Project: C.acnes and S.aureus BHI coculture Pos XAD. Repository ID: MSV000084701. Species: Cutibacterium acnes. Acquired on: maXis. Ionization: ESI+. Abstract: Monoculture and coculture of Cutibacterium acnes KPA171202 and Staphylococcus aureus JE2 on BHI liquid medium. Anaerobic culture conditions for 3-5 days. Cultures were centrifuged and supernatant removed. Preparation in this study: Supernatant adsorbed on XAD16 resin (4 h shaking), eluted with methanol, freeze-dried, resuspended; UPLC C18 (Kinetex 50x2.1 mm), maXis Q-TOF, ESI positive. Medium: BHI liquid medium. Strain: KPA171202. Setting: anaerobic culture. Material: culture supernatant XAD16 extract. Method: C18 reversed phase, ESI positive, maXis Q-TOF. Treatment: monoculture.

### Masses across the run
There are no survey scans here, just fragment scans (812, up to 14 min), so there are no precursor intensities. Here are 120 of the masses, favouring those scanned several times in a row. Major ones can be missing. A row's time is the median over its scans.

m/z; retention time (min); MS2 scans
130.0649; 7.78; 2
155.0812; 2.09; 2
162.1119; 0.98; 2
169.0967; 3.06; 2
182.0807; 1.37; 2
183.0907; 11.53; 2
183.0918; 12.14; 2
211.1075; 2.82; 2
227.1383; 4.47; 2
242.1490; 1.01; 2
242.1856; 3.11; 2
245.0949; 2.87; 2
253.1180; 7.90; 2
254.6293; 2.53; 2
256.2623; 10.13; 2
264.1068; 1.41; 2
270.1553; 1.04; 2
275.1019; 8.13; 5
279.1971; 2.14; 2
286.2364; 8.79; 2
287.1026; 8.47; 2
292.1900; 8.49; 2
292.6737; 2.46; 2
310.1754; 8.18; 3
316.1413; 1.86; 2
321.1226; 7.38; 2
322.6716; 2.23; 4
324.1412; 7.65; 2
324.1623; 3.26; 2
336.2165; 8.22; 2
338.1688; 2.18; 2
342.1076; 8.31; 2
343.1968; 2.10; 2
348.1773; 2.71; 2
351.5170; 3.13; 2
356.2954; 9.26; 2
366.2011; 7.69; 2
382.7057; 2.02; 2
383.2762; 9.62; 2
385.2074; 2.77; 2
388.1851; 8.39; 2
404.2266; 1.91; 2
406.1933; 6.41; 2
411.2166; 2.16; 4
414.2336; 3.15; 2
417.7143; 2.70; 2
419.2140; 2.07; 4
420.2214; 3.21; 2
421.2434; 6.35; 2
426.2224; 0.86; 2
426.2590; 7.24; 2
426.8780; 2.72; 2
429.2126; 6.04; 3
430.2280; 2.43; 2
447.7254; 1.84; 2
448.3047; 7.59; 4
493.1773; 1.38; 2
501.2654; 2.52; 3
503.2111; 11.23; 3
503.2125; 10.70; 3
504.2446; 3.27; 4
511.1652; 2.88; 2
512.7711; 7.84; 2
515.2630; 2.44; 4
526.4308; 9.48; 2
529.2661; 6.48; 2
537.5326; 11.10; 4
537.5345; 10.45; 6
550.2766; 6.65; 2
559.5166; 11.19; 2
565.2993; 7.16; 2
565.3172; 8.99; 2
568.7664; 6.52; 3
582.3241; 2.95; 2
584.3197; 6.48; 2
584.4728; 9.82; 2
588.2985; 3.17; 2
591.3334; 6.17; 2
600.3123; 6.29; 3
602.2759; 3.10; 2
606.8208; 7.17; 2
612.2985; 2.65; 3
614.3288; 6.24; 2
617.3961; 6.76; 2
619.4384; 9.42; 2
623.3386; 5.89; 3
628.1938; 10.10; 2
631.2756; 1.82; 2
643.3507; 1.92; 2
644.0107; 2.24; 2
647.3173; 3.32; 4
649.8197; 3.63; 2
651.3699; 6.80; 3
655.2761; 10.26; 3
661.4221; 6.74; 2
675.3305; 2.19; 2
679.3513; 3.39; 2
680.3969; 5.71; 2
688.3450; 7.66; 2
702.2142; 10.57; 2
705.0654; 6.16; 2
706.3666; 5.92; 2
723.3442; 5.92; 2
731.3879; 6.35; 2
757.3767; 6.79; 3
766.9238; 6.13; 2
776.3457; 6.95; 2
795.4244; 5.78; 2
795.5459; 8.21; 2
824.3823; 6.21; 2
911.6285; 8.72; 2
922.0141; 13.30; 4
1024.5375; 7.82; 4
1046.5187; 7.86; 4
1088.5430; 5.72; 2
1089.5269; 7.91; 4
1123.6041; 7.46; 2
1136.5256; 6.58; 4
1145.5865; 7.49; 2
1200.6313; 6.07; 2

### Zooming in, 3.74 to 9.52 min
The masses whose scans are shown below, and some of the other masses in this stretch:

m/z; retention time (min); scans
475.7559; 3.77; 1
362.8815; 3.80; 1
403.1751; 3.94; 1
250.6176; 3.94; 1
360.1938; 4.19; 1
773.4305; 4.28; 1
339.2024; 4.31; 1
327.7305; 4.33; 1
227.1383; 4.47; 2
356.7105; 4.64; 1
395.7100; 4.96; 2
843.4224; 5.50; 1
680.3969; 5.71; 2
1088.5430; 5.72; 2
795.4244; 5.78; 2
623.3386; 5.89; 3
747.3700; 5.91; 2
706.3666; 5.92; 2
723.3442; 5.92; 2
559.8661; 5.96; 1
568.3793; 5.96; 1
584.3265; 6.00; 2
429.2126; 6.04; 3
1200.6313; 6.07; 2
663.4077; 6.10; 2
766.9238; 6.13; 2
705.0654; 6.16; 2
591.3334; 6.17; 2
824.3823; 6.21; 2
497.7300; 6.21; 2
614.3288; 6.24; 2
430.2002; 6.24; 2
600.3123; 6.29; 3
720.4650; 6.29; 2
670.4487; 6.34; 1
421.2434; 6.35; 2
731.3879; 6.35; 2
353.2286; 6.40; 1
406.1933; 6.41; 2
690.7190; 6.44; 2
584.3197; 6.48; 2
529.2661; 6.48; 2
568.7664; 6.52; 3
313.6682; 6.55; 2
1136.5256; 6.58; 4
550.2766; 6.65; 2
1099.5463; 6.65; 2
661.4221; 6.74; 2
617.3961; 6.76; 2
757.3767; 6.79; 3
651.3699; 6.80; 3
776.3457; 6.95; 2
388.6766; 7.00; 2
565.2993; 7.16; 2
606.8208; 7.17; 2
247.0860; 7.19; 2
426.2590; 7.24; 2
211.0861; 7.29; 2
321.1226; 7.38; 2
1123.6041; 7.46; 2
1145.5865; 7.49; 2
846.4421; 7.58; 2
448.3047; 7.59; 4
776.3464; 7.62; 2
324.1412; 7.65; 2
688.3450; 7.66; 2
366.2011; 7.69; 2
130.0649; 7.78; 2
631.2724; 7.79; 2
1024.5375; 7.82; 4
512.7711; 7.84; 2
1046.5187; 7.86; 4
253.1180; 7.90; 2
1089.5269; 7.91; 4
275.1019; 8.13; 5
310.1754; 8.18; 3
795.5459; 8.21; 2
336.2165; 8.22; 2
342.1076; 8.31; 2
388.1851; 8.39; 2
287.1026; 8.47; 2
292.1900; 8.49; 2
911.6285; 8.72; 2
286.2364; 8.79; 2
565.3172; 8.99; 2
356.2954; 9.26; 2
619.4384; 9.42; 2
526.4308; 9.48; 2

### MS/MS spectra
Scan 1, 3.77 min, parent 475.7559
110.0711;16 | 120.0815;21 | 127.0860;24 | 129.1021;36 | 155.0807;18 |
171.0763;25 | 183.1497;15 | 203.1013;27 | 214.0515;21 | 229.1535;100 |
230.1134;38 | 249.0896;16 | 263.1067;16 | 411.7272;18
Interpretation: Low-mass fragments fit 120.0815 C8H10N+. Often a marker: 120.0815 (phenylalanine immonium); isomers are possible. No confident formula. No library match.

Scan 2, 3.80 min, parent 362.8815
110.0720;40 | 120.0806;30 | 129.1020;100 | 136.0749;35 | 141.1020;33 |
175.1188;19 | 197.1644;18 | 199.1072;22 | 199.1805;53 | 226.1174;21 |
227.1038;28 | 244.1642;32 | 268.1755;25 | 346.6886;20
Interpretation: Low-mass fragments fit 120.0806 C8H10N+. Often a marker: 120.0806 (phenylalanine immonium); isomers are possible. No confident formula. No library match.

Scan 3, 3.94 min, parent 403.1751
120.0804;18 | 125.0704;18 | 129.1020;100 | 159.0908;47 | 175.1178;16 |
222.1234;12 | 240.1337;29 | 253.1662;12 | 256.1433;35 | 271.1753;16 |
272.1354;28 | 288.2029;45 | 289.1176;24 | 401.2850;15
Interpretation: Low-mass fragments fit 159.0908 C10H11N2+, 120.0804 C8H10N+. Often a marker: 159.0908 (tryptophan immonium), 120.0804 (phenylalanine immonium); isomers are possible. No confident formula. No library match.

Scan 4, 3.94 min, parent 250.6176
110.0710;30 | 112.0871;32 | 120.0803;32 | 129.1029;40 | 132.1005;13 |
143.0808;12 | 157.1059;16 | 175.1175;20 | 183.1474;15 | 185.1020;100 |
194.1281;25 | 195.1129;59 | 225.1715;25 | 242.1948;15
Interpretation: No confident formula. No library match.

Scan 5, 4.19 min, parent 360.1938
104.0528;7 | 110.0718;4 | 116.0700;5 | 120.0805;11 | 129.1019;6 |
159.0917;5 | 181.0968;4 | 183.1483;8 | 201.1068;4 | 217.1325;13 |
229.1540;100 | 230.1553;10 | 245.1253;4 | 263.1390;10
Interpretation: Ion C16H30N3O4S+, likely [M+H]+ of C16H29N3O4S; structure open.
Assigned peaks: 104.0528 C4H10NS+; 110.0718 C5H8N3+; 116.0700 C5H10NO2+; 120.0805 C8H10N+; 129.1019 C6H13N2O+; 159.0917 C10H11N2+; 183.1483 C10H19N2O+; 217.1325 C13H17N2O+; 229.1540 C11H21N2O3+; 263.1390 C14H19N2O3+
Structure candidates for C16H29N3O4S [M+H]+, most likely first: Met-Pro-Ile, CCC(C)C(NC(=O)C1CCCN1C(=O)C(N)CCSC)C(=O)O (0.26); Met-Pro-Leu, CSCCC(N)C(=O)N1CCCC1C(=O)NC(CC(C)C)C(=O)O (0.21); other (0.53)

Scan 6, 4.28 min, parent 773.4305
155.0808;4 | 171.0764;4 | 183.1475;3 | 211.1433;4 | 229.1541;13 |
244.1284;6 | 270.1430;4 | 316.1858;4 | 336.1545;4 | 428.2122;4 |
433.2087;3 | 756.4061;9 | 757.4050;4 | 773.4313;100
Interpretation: Precursor loses NH3 to 756.4061. No confident formula. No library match.

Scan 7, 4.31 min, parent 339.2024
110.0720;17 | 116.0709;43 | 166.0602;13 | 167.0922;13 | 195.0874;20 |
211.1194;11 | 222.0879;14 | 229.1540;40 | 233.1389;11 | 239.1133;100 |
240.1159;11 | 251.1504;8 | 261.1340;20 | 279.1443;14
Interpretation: Low-mass fragments fit 116.0709 C5H10NO2+. Formula candidates: C16H27N4O4+, score 0.15. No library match.

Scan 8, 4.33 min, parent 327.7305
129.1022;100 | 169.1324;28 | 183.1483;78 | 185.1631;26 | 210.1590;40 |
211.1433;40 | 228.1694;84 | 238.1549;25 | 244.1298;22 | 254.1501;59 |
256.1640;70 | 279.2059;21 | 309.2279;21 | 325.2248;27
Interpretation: No confident formula. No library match.

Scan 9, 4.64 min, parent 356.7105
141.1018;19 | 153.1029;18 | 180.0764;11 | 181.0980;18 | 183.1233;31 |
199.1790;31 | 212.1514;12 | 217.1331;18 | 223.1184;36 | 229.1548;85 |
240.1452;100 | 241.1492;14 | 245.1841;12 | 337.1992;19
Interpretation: Low-mass fragments fit 153.1029 C8H13N2O+. No confident formula. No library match.

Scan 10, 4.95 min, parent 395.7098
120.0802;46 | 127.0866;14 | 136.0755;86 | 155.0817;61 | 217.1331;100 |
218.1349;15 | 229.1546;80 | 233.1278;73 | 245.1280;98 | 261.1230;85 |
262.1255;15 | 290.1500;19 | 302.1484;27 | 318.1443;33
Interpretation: Low-mass fragments fit 127.0866 C6H11N2O+, 120.0802 C8H10N+. Often a marker: 120.0802 (phenylalanine immonium); isomers are possible. No confident formula. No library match.

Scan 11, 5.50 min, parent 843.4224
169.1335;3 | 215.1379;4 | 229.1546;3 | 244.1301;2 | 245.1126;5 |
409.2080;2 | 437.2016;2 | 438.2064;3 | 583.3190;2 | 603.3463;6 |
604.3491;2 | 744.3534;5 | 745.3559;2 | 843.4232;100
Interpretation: Ion C38H60N8NaO12+, likely [M+Na]+ of C38H60N8O12; structure open. This ion alone may not settle the call.
Assigned peaks: 169.1335 C9H17N2O+; 215.1379 C10H19N2O3+; 843.4232 precursor

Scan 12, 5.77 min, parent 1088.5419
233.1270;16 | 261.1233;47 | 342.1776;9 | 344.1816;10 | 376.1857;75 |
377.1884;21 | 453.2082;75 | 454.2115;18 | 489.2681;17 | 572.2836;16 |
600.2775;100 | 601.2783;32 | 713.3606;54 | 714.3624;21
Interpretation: Best ion formula, uncertain: C53H74N11O14+.
Assigned peaks: 233.1270 C13H17N2O2+; 261.1233 C14H17N2O3+

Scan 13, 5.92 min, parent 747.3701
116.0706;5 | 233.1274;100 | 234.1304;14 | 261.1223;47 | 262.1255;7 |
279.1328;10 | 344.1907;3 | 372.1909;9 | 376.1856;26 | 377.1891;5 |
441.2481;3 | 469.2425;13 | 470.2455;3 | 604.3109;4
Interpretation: Ion C39H51N6O9+, likely [M+H]+ of C39H50N6O9; structure open. Likely class: Polypeptides.
Assigned peaks: 116.0706 C5H10NO2+; 233.1274 C13H17N2O2+; 261.1223 C14H17N2O3+; 279.1328 C14H19N2O4+; 372.1909 C20H26N3O4+; 376.1856 C19H26N3O5+

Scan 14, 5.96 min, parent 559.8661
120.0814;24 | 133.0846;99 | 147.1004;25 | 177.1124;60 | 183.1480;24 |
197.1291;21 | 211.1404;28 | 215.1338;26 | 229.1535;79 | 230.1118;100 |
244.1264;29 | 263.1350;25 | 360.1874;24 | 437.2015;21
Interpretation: Low-mass fragments fit 120.0814 C8H10N+. Often a marker: 120.0814 (phenylalanine immonium); isomers are possible. No confident formula. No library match.

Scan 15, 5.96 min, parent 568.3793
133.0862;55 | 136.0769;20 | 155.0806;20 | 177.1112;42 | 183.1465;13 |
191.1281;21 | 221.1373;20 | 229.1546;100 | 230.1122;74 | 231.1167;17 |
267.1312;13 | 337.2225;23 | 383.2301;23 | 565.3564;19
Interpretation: Low-mass fragments fit 133.0862 C6H13O3+. Often a marker: 133.0862 (polyethylene glycol unit); isomers are possible. No confident formula. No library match.

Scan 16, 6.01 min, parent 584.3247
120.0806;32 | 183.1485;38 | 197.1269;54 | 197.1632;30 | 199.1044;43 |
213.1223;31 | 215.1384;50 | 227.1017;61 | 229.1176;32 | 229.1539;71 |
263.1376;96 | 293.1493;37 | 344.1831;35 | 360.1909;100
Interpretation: Low-mass fragments fit 120.0806 C8H10N+. Often a marker: 120.0806 (phenylalanine immonium); isomers are possible. No confident formula. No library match.

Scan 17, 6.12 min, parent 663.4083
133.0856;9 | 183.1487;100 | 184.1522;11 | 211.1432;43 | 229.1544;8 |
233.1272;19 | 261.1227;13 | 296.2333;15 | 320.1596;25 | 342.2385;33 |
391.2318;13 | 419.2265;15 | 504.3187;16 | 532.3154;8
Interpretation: Ion C33H55N6O8+, likely [M+H]+ of C33H54N6O8; structure open. Likely class: Polypeptides.
Assigned peaks: 183.1487 C10H19N2O+; 211.1432 C11H19N2O2+; 229.1544 C11H21N2O3+; 233.1272 C13H17N2O2+; 261.1227 C14H17N2O3+; 296.2333 C16H30N3O2+; 320.1596 C16H22N3O4+; 342.2385 C17H32N3O4+; 532.3154 C32H42N3O4+

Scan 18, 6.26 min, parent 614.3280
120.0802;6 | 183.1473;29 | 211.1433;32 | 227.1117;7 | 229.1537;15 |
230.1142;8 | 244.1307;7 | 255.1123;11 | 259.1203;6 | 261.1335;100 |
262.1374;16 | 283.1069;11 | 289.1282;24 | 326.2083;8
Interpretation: Best ion formula, uncertain: C30H44N7O7+.
Assigned peaks: 120.0802 C8H10N+; 211.1433 C11H19N2O2+; 227.1117 C8H19O7+; 229.1537 C11H21N2O3+; 244.1307 C11H14N7+; 255.1123 C15H15N2O2+; 283.1069 C16H15N2O3+

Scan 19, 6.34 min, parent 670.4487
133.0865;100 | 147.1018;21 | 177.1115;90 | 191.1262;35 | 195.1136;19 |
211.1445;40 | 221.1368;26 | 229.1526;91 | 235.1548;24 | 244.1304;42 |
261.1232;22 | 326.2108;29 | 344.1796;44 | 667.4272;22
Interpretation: Low-mass fragments fit 147.1018 C7H15O3+, 133.0865 C6H13O3+. Often a marker: 133.0865 (polyethylene glycol unit); isomers are possible. No confident formula. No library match.

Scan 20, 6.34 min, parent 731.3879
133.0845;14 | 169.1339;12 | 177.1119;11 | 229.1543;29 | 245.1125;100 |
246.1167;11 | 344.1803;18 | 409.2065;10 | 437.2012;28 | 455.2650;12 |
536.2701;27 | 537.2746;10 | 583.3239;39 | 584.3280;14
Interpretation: Low-mass fragments fit 169.1339 C9H17N2O+. No confident formula. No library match.

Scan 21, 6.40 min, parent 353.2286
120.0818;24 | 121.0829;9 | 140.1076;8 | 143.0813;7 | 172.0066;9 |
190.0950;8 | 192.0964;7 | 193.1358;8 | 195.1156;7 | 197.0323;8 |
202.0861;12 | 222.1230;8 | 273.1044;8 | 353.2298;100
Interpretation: Low-mass fragments fit 140.1076 C8H14NO+. No confident formula. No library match.

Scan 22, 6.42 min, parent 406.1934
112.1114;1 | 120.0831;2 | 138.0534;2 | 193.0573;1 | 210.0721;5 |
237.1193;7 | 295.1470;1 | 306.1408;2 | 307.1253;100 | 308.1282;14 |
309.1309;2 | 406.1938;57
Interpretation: Ion C18H29N3NaO6+, likely [M+Na]+ of C18H29N3O6; structure open.
Assigned peaks: 237.1193 C10H18N2NaO3+; 307.1253 C13H20N2NaO5+; 406.1938 precursor

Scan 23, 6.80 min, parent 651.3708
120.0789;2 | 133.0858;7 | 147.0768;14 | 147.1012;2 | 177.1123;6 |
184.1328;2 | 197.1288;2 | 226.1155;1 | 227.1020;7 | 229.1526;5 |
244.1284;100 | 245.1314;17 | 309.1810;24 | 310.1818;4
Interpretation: Ion formula C31H51N6O9+; adduct and structure open.
Assigned peaks: 147.0768 C5H11N2O3+; 227.1020 C10H15N2O4+; 244.1284 C10H18N3O4+

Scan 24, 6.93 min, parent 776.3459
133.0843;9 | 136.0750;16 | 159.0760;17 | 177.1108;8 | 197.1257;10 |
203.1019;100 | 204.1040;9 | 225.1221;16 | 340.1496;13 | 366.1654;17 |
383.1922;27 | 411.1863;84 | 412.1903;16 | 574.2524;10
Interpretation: Ion C35H50N7O13+, likely [M+H]+ of C35H49N7O13; structure open. Likely class: Polypeptides.
Assigned peaks: 136.0750 C8H10NO+; 159.0760 C6H11N2O3+; 203.1019 C8H15N2O4+; 225.1221 C11H17N2O3+
Structure candidates for C35H49N7O13 [M+H]+, most likely first: CC(C)CC(NC(=O)C1CCC(=O)N1)C(=O)NC(CC(=O)O)C(=O)NC(C)C(=O)NC(Cc1ccc(O)cc1)C(=O)N1CCCC1C(=O)NC(CO)C(=O)O (in silico) (0.10); other (0.90)

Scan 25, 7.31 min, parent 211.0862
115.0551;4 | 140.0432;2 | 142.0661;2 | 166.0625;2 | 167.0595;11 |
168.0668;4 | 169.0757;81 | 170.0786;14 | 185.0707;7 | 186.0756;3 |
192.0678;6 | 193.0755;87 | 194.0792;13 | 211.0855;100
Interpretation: C13H10N2O, seen as [M+H]+. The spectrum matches 1-acetyl beta carboline, C(C)(=O)c1nccc2c1[nH]c1ccccc12 (MSI level 2). (Harmala alkaloids).
Assigned peaks: 167.0595 C11H7N2+; 169.0757 C11H9N2+; 185.0707 C11H9N2O+; 193.0755 C13H9N2+; 211.0855 precursor

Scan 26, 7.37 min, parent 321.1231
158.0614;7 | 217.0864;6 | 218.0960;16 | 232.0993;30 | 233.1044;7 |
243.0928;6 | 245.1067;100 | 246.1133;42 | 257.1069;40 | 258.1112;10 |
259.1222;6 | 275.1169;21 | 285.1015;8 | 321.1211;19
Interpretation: Ion C19H17N2O3+, likely [M+H]+ of C19H16N2O3; structure open. Likely class: Indoles and derivatives.
Assigned peaks: 217.0864 C13H13O3+; 218.0960 C16H12N+; 232.0993 C16H12N2+•; 245.1067 C17H13N2+; 257.1069 C18H13N2+; 259.1222 C18H15N2+; 275.1169 C18H15N2O+; 285.1015 C19H13N2O+; 321.1211 precursor
Structure candidates for C19H16N2O3 [M+H]+, most likely first: O=C(O)C(O)Cc1c(-c2c[nH]c3ccccc23)[nH]c2ccccc12 (in silico) (0.15); O=C(O)C(O)C(c1c[nH]c2ccccc12)c1c[nH]c2ccccc12 (in silico) (0.05); other (0.80)

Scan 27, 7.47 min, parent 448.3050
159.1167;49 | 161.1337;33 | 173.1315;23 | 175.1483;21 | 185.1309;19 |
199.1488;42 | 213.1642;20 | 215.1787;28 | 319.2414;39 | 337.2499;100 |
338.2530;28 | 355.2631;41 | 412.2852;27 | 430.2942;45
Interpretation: Ion C26H42NO5+, likely [M+H]+ of C26H41NO5; structure open. Likely class: Steroids and steroid derivatives.
Assigned peaks: 159.1167 C12H15+; 173.1315 C13H17+; 175.1483 C13H19+; 185.1309 C14H17+; 199.1488 C15H19+; 213.1642 C16H21+; 215.1787 C16H23+; 319.2414 C24H31+; 337.2499 C24H33O+; 355.2631 C24H35O2+; 412.2852 C26H38NO3+; 430.2942 C26H40NO4+

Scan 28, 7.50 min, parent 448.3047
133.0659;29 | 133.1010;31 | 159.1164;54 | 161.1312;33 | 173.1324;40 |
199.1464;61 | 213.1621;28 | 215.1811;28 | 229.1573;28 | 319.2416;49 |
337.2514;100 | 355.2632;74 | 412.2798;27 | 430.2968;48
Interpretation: Ion formula C26H42NO5+; adduct and structure open. Likely class: Steroids and steroid derivatives.
Assigned peaks: 133.1010 C10H13+; 159.1164 C12H15+; 161.1312 C12H17+; 173.1324 C13H17+; 199.1464 C15H19+; 213.1621 C16H21+; 229.1573 C16H21O+; 319.2416 C24H31+; 337.2514 C24H33O+; 355.2632 C24H35O2+; 430.2968 C26H40NO4+

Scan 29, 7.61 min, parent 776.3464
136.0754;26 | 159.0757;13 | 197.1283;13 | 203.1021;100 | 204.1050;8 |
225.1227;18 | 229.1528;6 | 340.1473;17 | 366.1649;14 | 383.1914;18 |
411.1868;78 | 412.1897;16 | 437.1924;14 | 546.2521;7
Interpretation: Ion C35H50N7O13+, likely [M+H]+ of C35H49N7O13; structure open. Likely class: Polypeptides.
Assigned peaks: 136.0754 C8H10NO+; 159.0757 C6H11N2O3+; 197.1283 C10H17N2O2+; 203.1021 C8H15N2O4+; 225.1227 C11H17N2O3+
Structure candidates for C35H49N7O13 [M+H]+, most likely first: CC(C)CC(NC(=O)C1CCC(=O)N1)C(=O)NC(CC(=O)O)C(=O)NC(C)C(=O)NC(Cc1ccc(O)cc1)C(=O)N1CCCC1C(=O)NC(CO)C(=O)O (in silico) (0.10); other (0.90)

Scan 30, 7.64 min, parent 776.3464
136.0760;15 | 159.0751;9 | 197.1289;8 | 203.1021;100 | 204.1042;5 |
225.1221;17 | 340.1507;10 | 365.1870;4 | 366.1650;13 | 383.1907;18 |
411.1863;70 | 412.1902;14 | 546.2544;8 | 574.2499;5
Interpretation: Ion C35H50N7O13+, likely [M+H]+ of C35H49N7O13; structure open. Likely class: Polypeptides.
Assigned peaks: 136.0760 C8H10NO+; 197.1289 C10H17N2O2+; 203.1021 C8H15N2O4+; 225.1221 C11H17N2O3+
Structure candidates for C35H49N7O13 [M+H]+, most likely first: CC(C)CC(NC(=O)C1CCC(=O)N1)C(=O)NC(CC(=O)O)C(=O)NC(C)C(=O)NC(Cc1ccc(O)cc1)C(=O)N1CCCC1C(=O)NC(CO)C(=O)O (in silico) (0.10); other (0.90)

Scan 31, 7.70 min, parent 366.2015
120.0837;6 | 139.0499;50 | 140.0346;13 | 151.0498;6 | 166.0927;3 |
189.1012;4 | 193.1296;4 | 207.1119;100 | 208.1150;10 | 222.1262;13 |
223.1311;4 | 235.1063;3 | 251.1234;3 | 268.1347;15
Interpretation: Ion C18H28N3O5+, likely [M+H]+ of C18H27N3O5; structure open. Likely class: Carboxylic acids and derivatives.
Assigned peaks: 139.0499 C6H7N2O2+; 140.0346 C6H6NO3+; 151.0498 C7H7N2O2+; 207.1119 C11H15N2O2+; 222.1262 C16H16N+

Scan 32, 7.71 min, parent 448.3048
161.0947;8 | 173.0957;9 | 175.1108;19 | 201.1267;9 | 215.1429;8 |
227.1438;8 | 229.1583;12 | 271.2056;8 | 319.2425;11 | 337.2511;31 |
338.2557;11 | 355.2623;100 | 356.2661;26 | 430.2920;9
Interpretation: Ion formula C26H42NO5+; adduct and structure open. Likely class: Steroids and steroid derivatives.
Assigned peaks: 161.0947 C11H13O+; 173.0957 C12H13O+; 175.1108 C12H15O+; 201.1267 C14H17O+; 215.1429 C15H19O+; 227.1438 C16H19O+; 229.1583 C16H21O+; 271.2056 C19H27O+; 319.2425 C24H31+; 337.2511 C24H33O+; 355.2623 C24H35O2+; 430.2920 C26H40NO4+

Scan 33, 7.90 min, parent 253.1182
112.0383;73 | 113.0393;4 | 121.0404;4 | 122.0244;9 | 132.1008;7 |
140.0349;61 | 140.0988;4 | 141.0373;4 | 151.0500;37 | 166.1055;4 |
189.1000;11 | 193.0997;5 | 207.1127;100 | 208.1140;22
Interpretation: Ion C12H17N2O4+, likely [M+H]+ of C12H16N2O4; structure open. Likely class: Carboxylic acids and derivatives.
Assigned peaks: 112.0383 C5H6NO2+; 122.0244 C6H4NO2+; 132.1008 C6H14NO2+; 140.0349 C6H6NO3+; 151.0500 C7H7N2O2+; 207.1127 C11H15N2O2+
Structure candidates for C12H16N2O4 [M+H]+, most likely first: CC(C)CC(NC(=O)c1cccc(=O)[nH]1)C(=O)O (0.07); CC(C)CC(NC(=O)c1ncccc1O)C(=O)O (in silico) (0.05); CCC(C)C(NC(=O)c1ncccc1O)C(=O)O (0.03); other (0.85)

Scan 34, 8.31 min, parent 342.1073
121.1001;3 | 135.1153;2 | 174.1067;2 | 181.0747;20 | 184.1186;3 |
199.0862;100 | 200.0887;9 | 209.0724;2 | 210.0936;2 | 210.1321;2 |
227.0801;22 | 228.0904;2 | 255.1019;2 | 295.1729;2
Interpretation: Ion C17H16N3O5+, likely [M+H]+ of C17H15N3O5; structure open.
Assigned peaks: 181.0747 C12H9N2+; 199.0862 C12H11N2O+; 227.0801 C13H11N2O2+
Structure candidates for C17H15N3O5 [M+H]+, most likely first: Cc1nc(C(=O)NC(CC(=O)O)C(=O)O)cc2c1[nH]c1ccccc12 (in silico) (0.22); other (0.78)

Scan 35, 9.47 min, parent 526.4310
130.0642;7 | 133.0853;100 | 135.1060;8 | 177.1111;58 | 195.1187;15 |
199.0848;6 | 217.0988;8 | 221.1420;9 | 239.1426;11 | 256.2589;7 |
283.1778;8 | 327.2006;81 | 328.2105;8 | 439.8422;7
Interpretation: Ion C27H60NO8+, likely [M+NH4]+ of C27H56O8; structure open. Likely class: Organooxygen compounds.
Assigned peaks: 327.2006 C14H31O8+
Structure candidates for C27H56O8 [M+NH4]+, most likely first: CCCCCCCCCCCCCOCCOCCOCCOCCOCCOCCOCCO (0.17); CCCCCCCCCCCC(C)OCCOCCOCCOCCOCCOCCOCCO (in silico) (0.09); other (0.74)

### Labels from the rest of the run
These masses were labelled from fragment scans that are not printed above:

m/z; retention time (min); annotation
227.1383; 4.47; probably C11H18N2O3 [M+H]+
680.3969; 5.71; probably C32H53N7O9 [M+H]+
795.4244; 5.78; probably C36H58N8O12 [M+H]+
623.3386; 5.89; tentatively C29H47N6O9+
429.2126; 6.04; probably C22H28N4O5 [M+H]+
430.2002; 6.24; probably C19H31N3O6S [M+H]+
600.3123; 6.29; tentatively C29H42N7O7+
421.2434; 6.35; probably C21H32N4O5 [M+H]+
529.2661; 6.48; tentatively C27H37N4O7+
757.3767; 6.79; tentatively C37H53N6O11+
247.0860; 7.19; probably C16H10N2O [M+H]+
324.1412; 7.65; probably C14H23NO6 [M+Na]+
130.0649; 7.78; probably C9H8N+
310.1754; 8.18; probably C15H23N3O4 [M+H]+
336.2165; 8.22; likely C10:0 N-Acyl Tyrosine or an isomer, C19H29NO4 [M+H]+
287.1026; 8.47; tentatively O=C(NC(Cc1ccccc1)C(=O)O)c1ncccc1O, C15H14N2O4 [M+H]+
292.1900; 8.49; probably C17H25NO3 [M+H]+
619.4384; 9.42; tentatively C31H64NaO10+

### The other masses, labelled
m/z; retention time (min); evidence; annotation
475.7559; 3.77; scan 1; unassigned
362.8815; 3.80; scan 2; unassigned
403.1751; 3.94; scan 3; unassigned
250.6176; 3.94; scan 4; unassigned
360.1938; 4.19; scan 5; probably C16H29N3O4S [M+H]+
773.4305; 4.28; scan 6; unassigned
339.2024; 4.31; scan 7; unassigned
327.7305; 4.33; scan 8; unassigned
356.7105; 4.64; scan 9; unassigned
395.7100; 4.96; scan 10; unassigned
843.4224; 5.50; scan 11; probably C38H60N8O12 [M+Na]+
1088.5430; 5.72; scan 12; tentatively C53H74N11O14+
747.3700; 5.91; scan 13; probably C39H50N6O9 [M+H]+
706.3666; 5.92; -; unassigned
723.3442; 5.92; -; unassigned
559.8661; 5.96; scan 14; unassigned
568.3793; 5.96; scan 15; unassigned
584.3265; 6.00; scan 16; unassigned
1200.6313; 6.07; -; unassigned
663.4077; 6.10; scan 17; probably C33H54N6O8 [M+H]+
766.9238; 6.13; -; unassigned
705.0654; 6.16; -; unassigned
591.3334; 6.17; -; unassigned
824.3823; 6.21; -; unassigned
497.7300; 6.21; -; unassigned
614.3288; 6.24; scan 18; tentatively C30H44N7O7+
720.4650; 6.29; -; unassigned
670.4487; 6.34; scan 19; unassigned
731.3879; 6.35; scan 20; unassigned
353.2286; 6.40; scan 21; unassigned
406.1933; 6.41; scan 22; probably C18H29N3O6 [M+Na]+
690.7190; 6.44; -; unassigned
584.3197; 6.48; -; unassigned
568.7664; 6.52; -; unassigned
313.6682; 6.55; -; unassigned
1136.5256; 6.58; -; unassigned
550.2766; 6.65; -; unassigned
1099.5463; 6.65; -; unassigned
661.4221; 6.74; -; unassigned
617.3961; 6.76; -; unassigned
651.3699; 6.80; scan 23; C31H51N6O9+
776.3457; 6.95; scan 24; probably C35H49N7O13 [M+H]+
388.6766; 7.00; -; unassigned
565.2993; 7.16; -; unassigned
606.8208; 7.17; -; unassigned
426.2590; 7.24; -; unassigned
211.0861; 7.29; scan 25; putatively 1-acetyl beta carboline, C13H10N2O [M+H]+
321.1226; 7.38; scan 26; probably C19H16N2O3 [M+H]+
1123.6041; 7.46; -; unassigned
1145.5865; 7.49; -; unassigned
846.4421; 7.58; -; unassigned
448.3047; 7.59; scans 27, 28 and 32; probably C26H41NO5 [M+H]+
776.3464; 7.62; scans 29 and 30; probably C35H49N7O13 [M+H]+
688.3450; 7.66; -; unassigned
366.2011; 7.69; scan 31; probably C18H27N3O5 [M+H]+
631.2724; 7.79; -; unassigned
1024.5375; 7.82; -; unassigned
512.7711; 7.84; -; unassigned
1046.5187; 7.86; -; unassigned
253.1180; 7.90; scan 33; probably C12H16N2O4 [M+H]+
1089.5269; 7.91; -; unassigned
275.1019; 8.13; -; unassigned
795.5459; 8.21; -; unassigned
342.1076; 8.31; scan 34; probably C17H15N3O5 [M+H]+
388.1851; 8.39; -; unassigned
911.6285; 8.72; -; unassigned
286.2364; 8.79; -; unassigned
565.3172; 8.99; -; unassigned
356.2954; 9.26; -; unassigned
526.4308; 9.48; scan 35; probably C27H56O8 [M+NH4]+